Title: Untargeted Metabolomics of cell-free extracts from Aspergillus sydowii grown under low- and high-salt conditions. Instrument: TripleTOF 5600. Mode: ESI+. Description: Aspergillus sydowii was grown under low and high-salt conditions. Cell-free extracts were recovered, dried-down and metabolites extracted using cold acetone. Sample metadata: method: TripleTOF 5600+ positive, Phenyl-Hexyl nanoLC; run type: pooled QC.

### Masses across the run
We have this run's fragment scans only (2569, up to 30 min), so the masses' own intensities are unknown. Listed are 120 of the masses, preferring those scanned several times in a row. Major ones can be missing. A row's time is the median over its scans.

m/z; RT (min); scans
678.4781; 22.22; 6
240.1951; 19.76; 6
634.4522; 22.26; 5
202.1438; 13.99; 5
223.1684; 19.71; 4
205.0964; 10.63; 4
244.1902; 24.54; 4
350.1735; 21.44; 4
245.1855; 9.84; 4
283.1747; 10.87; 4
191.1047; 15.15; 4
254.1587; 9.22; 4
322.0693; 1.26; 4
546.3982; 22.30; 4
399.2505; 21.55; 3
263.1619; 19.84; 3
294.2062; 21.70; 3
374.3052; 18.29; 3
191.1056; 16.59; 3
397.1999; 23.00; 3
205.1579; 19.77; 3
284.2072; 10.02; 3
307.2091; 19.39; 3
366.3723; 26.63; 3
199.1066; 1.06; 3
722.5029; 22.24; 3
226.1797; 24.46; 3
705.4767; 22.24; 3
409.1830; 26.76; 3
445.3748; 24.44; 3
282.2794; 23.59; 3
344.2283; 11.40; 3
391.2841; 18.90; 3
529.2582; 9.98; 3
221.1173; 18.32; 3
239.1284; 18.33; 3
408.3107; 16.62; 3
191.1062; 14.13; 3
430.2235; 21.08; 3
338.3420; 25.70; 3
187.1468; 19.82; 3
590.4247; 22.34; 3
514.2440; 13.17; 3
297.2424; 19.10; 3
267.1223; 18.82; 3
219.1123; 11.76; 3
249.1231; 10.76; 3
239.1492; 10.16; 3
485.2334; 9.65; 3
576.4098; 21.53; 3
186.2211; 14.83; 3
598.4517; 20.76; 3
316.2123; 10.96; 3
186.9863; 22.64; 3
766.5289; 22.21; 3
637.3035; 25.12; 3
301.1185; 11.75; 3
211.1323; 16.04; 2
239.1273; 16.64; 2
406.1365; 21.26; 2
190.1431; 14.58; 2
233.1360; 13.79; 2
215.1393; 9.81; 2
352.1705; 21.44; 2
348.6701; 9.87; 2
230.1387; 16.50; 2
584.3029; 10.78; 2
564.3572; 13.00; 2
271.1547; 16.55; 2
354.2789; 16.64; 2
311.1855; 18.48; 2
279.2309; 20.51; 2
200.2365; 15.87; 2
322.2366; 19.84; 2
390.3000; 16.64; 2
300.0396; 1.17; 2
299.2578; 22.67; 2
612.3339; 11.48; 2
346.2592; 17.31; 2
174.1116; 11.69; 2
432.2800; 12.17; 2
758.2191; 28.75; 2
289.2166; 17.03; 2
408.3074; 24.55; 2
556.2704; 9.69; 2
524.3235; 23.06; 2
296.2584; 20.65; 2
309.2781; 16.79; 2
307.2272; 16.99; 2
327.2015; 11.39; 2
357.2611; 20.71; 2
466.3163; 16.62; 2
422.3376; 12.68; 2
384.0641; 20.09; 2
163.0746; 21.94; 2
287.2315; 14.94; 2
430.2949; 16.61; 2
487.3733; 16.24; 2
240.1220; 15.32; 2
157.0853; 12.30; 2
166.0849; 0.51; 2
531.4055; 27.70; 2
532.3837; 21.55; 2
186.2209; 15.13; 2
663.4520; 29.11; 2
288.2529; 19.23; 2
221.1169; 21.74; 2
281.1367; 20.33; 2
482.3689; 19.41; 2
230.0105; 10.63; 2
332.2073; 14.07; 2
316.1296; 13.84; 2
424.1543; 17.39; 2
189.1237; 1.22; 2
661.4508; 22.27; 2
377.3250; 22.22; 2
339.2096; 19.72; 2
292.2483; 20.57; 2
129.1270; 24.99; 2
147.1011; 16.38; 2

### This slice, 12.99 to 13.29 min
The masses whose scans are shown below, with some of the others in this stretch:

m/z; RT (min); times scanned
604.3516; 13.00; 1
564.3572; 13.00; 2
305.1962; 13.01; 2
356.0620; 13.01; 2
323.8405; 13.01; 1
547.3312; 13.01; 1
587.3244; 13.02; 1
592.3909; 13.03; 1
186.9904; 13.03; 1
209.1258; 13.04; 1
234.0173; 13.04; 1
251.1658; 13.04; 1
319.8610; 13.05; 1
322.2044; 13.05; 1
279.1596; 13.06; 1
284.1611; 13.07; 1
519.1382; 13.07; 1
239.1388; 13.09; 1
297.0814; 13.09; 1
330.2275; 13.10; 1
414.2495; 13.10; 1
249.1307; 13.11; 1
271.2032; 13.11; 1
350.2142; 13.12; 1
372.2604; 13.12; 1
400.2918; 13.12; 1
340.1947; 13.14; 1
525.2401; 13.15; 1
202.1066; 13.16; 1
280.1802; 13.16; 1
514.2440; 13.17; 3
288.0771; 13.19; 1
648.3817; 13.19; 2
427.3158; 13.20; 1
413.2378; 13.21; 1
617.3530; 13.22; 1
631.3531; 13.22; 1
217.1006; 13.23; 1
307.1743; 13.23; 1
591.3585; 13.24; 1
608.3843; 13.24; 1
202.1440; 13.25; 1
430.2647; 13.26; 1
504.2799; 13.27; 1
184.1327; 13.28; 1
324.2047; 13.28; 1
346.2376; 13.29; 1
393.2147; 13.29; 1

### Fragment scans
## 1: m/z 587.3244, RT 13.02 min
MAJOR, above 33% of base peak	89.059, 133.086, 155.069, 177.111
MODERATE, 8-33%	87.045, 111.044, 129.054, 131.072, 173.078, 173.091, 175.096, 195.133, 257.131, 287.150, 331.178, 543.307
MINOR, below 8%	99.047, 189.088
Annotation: C26H51O14+; most likely C26H50O14 as [M+H]+. No structure assigned. Confidence 0.75.
Peak assignments:
  87.045: C4H7O2+
  89.059: C4H9O2+
  111.044: C6H7O2+
  129.054: C6H9O3+
  131.072: C6H11O3+
  133.086: C6H13O3+
  175.096: C8H15O4+
  177.111: C8H17O4+
  257.131: C20H17+
  287.150: C14H23O6+
  543.307: C24H47O13+ (loss of C2H4O)

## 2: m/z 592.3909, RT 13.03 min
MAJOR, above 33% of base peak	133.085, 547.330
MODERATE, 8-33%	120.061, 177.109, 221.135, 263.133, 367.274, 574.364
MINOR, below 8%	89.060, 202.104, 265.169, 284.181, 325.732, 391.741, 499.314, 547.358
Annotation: [M+NH4]+ of C26H54O13; best candidate, uncertain: OCCOCCOCCOCCOCCOCCCCOCCOCCOCCOCCOCCOCCO. This scan alone may not settle the call. Confidence 0.50.
Ranked candidates for C26H54O13 [M+NH4]+:
  OCCOCCOCCOCCOCCOCCCCOCCOCCOCCOCCOCCOCCO, p=0.50
  other, p=0.50
Peak assignments:
  89.060: C4H9O2+
  133.085: C6H13O3+
  221.135: C17H17+
  499.314: C23H47O11+
  547.330: C24H51O13+ (loss of C2H7N)

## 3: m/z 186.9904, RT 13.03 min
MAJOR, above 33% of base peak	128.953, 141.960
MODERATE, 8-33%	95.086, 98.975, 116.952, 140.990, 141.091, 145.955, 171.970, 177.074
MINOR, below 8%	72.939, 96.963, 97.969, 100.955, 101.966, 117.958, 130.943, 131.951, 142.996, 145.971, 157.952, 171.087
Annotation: Reads as inorganic or metal-containing ion. Confidence 0.80.

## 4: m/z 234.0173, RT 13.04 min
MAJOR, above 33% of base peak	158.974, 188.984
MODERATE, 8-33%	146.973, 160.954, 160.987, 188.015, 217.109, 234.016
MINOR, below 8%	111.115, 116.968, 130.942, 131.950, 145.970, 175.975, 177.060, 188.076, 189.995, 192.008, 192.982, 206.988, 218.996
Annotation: Reads as inorganic or metal-containing ion. Confidence 0.80.

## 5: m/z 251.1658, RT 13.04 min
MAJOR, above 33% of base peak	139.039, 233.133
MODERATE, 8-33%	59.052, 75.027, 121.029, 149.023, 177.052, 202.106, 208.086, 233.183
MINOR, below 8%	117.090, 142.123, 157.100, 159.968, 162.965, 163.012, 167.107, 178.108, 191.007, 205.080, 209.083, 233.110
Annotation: Ion formula probably C15H23O3+.

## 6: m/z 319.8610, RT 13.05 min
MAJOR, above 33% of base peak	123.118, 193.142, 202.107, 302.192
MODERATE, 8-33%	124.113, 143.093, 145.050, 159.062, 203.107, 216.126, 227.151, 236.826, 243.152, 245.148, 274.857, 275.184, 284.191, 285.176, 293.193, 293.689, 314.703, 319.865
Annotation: No formula scored well. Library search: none.

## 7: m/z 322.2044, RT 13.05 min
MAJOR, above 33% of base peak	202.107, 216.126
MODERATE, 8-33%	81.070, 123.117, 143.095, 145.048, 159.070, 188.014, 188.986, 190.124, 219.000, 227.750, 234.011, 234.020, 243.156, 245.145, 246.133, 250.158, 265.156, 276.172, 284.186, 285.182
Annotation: Low-mass fragments fit 123.117 C9H15+. Candidate ion formulas, none certain: C15H32NO4S+, score 0.11. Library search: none.

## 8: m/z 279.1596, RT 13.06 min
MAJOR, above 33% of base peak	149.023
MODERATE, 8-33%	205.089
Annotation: C16H23O4+; most likely C16H22O4 as [M+H]+. No structure assigned. Confidence 0.97. Likely class: Benzene and substituted derivatives.
Peak assignments:
  149.023: C8H5O3+ (loss of C8H18O)

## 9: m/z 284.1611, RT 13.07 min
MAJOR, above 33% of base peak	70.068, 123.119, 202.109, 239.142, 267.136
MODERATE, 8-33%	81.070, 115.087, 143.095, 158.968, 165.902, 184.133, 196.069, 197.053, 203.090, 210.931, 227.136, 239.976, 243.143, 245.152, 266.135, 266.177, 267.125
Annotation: Precursor loses NH3 to 267.136, CH3NO to 239.142. Low-mass fragments fit 115.087 C5H11N2O+. No formula scored well. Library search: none.

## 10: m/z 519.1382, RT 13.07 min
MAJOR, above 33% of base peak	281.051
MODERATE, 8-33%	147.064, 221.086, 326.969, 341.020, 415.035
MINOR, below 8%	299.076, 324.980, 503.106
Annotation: Reads as siloxane background ion. Confidence 0.95.

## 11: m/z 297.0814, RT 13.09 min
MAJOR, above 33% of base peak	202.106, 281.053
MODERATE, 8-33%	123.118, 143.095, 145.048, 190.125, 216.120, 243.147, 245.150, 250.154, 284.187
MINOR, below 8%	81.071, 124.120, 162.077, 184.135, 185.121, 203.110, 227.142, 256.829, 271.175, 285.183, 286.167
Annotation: Reads as magnesium adduct ion (MgC12H17O7+). Confidence 0.52.

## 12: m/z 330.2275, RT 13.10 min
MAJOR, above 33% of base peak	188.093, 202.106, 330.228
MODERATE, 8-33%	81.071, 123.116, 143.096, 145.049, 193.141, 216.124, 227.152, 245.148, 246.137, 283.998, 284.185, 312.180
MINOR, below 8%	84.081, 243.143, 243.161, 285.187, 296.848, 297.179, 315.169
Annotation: Ion formula probably C17H32NO5+. Confidence 0.60.
Peak assignments:
  81.071: C6H9+
  84.081: C5H10N+
  123.116: C9H15+
  145.049: C6H9O4+ (loss of C11H23NO)
  188.093: C8H14NO4+ (loss of C9H18O)
  202.106: C9H16NO4+ (loss of C8H16O)
  216.124: C10H18NO4+ (loss of C7H14O)
  243.161: C13H23O4+ (loss of C4H9NO)
  284.185: C15H26NO4+ (loss of C2H6O)
  330.228: C17H32NO5+ precursor

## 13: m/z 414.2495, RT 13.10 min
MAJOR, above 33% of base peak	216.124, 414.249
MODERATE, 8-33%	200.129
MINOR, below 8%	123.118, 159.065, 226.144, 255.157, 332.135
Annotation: Ion formula probably C21H36NO7+. Confidence 0.64.
Peak assignments:
  123.118: C9H15+
  159.065: C7H11O4+
  200.129: C10H18NO3+
  216.124: C10H18NO4+ (loss of C11H18O3)
  226.144: C12H20NO3+ (loss of C9H16O4)
  414.249: C21H36NO7+ precursor

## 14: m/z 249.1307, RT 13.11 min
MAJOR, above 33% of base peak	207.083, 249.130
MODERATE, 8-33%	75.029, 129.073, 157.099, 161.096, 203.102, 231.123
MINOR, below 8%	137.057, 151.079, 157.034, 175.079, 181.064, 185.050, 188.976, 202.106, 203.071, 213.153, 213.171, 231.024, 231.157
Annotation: Ion formula probably C15H21OS+. The call may need more than this one scan.

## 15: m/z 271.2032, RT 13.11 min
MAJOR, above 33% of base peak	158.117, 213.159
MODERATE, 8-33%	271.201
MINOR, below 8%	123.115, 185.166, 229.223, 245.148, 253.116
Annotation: C14H27N2O3+; most likely C14H26N2O3 as [M+H]+. No structure assigned. Confidence 0.84.
Peak assignments:
  158.117: C8H16NO2+ (loss of C6H11NO)
  185.166: C10H21N2O+ (loss of C4H6O2)
  213.159: C11H21N2O2+ (loss of C3H6O)
  271.201: C14H27N2O3+ precursor

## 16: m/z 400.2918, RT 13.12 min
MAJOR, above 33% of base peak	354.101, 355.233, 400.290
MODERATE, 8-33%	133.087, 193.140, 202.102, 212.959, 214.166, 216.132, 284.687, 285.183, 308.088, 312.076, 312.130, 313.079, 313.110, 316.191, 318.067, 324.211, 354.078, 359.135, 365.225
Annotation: Precursor loses C2H7N to 355.233. No formula scored well. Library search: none.

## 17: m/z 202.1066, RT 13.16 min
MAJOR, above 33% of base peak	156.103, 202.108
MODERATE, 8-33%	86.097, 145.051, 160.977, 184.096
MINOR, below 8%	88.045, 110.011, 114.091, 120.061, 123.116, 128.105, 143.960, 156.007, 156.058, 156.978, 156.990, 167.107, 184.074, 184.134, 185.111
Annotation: C9H16NO4+; most likely C9H15NO4 as [M+H]+. No structure assigned. Confidence 0.84.
Peak assignments:
  86.097: C5H12N+ (loss of C4H4O4)
  145.051: C6H9O4+ (loss of C3H7N)
  156.103: C8H14NO2+ (loss of CH2O2)
  184.096: C9H14NO3+ (loss of H2O)
  202.108: C9H16NO4+ precursor

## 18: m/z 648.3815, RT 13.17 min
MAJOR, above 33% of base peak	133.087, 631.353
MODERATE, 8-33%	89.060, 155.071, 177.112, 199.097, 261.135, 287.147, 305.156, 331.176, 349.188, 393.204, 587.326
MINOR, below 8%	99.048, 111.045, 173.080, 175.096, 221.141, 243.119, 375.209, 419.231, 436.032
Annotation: C28H58NO15+; most likely C28H54O15 as [M+NH4]+. No structure assigned. Confidence 0.91.
Ranked candidates for C28H54O15 [M+NH4]+:
  OCCOCCOCCOCCOCCOCCOC1COC2C(OCCOCCOCCOCCOCCO)COC12 (in silico), p=0.08
  O=C(O)CCCCC(=O)OCCOCCOCCOCCOCCOCCOCCOCCOCCOCCOCCO, p=0.05
  other, p=0.87
Peak assignments:
  89.060: C4H9O2+
  111.045: C6H7O2+
  133.087: C6H13O3+
  155.071: C8H11O3+
  173.080: C8H13O4+
  175.096: C8H15O4+
  177.112: C8H17O4+
  199.097: C10H15O4+
  243.119: C19H15+
  261.135: C12H21O6+
  305.156: C21H21O2+
  331.176: C16H27O7+
  349.188: C16H29O8+
  587.326: C26H51O14+ (loss of C2H7NO)
  631.353: C28H55O15+ (loss of NH3)

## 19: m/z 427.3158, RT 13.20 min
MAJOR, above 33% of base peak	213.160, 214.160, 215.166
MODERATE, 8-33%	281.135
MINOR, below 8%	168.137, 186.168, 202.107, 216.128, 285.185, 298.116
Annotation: The ion at 214.160 would be the monomer if this is a proton-bound dimer. Candidate ion formulas, none certain: C23H43N2O5+, score 0.29. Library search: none.

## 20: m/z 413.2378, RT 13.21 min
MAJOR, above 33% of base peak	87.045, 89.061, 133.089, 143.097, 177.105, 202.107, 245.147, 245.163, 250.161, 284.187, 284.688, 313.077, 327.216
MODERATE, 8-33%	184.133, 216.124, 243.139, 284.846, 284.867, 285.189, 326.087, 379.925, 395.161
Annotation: Low-mass fragments fit 89.061 C4H9O2+, 87.045 C4H7O2+. Possible markers: 89.061 (polyethylene glycol unit). No formula scored well. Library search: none.

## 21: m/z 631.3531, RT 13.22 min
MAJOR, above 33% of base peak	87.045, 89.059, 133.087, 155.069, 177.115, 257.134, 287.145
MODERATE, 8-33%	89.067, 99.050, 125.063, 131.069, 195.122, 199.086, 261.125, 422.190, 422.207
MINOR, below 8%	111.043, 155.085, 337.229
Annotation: Elutes with scan 18, and together they fit one molecule, C28H54O15, as [M+NH4]+ there and [M+H]+ here. That would make the ion C28H55O15+.
Peak assignments:
  87.045: C4H7O2+
  89.059: C4H9O2+
  111.043: C6H7O2+
  133.087: C6H13O3+
  155.085: C12H11+
  195.122: C8H19O5+
  257.134: C20H17+
  287.145: C21H19O+

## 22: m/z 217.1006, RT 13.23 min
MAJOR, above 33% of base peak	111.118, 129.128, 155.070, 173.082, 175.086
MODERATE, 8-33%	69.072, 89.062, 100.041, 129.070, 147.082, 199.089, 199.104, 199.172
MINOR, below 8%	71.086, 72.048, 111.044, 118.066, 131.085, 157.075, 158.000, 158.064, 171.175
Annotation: Low-mass fragments fit 129.070 C10H9+, 111.118 C8H15+, 100.041 C4H6NO2+, 71.086 C5H11+. No formula scored well. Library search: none.

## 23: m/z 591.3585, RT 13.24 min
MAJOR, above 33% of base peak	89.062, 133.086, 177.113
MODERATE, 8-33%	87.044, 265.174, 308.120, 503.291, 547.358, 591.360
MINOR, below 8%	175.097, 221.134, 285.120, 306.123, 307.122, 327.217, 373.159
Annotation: Tentative: HO-PEG13-OH (C26H54O14, [M+H]+), OCCOCCOCCOCCOCCOCCOCCOCCOCCOCCOCCOCCOCCO, or a close isomer.
Peak assignments:
  87.044: C4H7O2+
  89.062: C4H9O2+
  133.086: C6H13O3+
  175.097: C8H15O4+
  177.113: C8H17O4+
  591.360: C26H55O14+ precursor

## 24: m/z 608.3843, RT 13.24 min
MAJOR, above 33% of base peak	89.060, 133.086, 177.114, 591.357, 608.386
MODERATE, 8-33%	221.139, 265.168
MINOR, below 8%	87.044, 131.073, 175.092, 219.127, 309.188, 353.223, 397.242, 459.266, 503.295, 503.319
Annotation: Elutes with scan 23, and together they fit one molecule, C26H54O14, as [M+H]+ there and [M+NH4]+ here. [M+NH4]+ of C26H54O14, probably HO-PEG13-OH, OCCOCCOCCOCCOCCOCCOCCOCCOCCOCCOCCOCCOCCO. Confidence 0.84.
Ranked candidates for C26H54O14 [M+NH4]+:
  HO-PEG13-OH, OCCOCCOCCOCCOCCOCCOCCOCCOCCOCCOCCOCCOCCO, p=0.84
  other, p=0.16
Peak assignments:
  87.044: C4H7O2+
  89.060: C4H9O2+
  133.086: C6H13O3+
  177.114: C8H17O4+
  221.139: C10H21O5+
  309.188: C21H25O2+
  591.357: C26H55O14+ (loss of NH3)
  608.386: C26H58NO14+ precursor

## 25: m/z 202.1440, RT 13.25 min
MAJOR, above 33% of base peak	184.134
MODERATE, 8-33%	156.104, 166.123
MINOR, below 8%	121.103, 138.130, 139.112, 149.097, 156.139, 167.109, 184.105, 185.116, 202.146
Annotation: C10H20NO3+; most likely C10H19NO3 as [M+H]+. No structure assigned. Confidence 0.89.
Ranked candidates for C10H19NO3 [M+H]+:
  4-amino-5-oxodecanoic acid, CCCCCC(=O)C(N)CCC(=O)O, p=0.24
  8(S)-Amino-2(R)-methyl-7-oxononanoic acid, CC(N)C(=O)CCCCC(C)C(=O)O, p=0.04
  other, p=0.72
Peak assignments:
  138.130: C9H16N+ (loss of CH2O2 + H2O)
  139.112: C9H15O+ (loss of CH5NO2)
  149.097: C10H13O+ (loss of 2 H2O + NH3)
  156.139: C9H18NO+ (loss of CH2O2)
  166.123: C10H16NO+ (loss of 2 H2O)
  184.134: C10H18NO2+ (loss of H2O)
  202.146: C10H20NO3+ precursor

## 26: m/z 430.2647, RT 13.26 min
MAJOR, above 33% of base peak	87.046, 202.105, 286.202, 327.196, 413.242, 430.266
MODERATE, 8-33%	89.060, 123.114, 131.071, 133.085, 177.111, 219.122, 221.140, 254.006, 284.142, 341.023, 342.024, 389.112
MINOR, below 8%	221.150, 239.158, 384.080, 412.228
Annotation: Precursor loses NH3 to 413.242. Low-mass fragments fit 89.060 C4H9O2+, 87.046 C4H7O2+. Possible markers: 89.060 (polyethylene glycol unit). No formula scored well. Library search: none.

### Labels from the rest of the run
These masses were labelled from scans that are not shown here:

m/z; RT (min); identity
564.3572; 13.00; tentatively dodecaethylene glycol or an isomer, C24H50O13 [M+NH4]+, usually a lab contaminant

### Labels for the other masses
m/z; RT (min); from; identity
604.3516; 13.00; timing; probably [M+NH4]+ of the molecule that gives 587.3244 (C26H50O14)
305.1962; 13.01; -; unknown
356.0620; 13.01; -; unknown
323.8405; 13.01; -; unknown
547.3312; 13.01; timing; probably [M+H]+ of the molecule that gives 564.3572 (tentatively dodecaethylene glycol or an isomer), usually a lab contaminant
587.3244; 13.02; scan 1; probably C26H50O14 [M+H]+
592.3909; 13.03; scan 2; tentatively OCCOCCOCCOCCOCCOCCCCOCCOCCOCCOCCOCCOCCO, C26H54O13 [M+NH4]+, usually a lab contaminant
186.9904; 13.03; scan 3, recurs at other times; probably an inorganic or metal-containing ion (perhaps background, or a peak's tail)
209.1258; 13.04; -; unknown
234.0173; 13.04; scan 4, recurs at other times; probably an inorganic or metal-containing ion (perhaps background, or a peak's tail)
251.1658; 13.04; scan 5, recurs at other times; tentatively C15H23O3+ (perhaps background, or a peak's tail)
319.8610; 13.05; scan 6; unknown
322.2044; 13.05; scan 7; unknown
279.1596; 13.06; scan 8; probably C16H22O4 [M+H]+
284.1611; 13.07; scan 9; unknown
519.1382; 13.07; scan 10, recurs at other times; probably a siloxane background ion (perhaps background, or a peak's tail)
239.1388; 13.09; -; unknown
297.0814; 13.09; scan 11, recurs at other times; probably a magnesium adduct ion (perhaps background, or a peak's tail)
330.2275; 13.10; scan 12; tentatively C17H32NO5+
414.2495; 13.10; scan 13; tentatively C21H36NO7+
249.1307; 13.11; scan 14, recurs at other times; tentatively C15H21OS+ (perhaps background, or a peak's tail)
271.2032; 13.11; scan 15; probably C14H26N2O3 [M+H]+
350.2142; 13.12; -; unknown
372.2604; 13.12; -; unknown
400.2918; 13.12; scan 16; unknown
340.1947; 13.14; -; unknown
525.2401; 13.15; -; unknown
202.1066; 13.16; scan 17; probably C9H15NO4 [M+H]+
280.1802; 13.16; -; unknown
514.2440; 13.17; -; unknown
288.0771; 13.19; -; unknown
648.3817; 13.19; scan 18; probably C28H54O15 [M+NH4]+
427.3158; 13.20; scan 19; unknown
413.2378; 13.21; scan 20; unknown
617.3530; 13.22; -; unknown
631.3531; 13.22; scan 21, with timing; probably [M+H]+ of the molecule that gives 648.3817 (C28H54O15)
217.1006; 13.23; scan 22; unknown
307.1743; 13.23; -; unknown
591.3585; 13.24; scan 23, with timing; probably [M+H]+ of the molecule that gives 608.3843 (likely HO-PEG13-OH), usually a lab contaminant
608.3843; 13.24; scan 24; likely HO-PEG13-OH, C26H54O14 [M+NH4]+, usually a lab contaminant
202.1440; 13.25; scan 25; probably C10H19NO3 [M+H]+
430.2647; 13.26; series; probably an ethoxylated polymer, one of a series 44.026 Da apart in neutral mass
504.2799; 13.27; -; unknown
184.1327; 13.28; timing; probably [M+H-H2O]+ of the molecule that gives 202.1440 (C10H19NO3)
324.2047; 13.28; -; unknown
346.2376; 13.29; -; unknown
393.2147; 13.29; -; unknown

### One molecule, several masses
- At 13.00 min, 2 masses probably come from one molecule, tentatively dodecaethylene glycol or an isomer (C24H50O13), usually a lab contaminant: 564.3572 [M+NH4]+ and 547.3312 [M+H]+.
- At 13.02 min, 2 masses probably come from one molecule, C26H50O14: 587.3244 [M+H]+ and 604.3516 [M+NH4]+.
- At 13.19 min, 2 masses probably come from one molecule, C28H54O15: 648.3817 [M+NH4]+ and 631.3531 [M+H]+.
- At 13.24 min, 2 masses probably come from one molecule, likely HO-PEG13-OH (C26H54O14), usually a lab contaminant: 608.3843 [M+NH4]+ and 591.3585 [M+H]+.
- At 13.25 min, 2 masses probably come from one molecule, C10H19NO3: 202.1440 [M+H]+ and 184.1327 [M+H-H2O]+.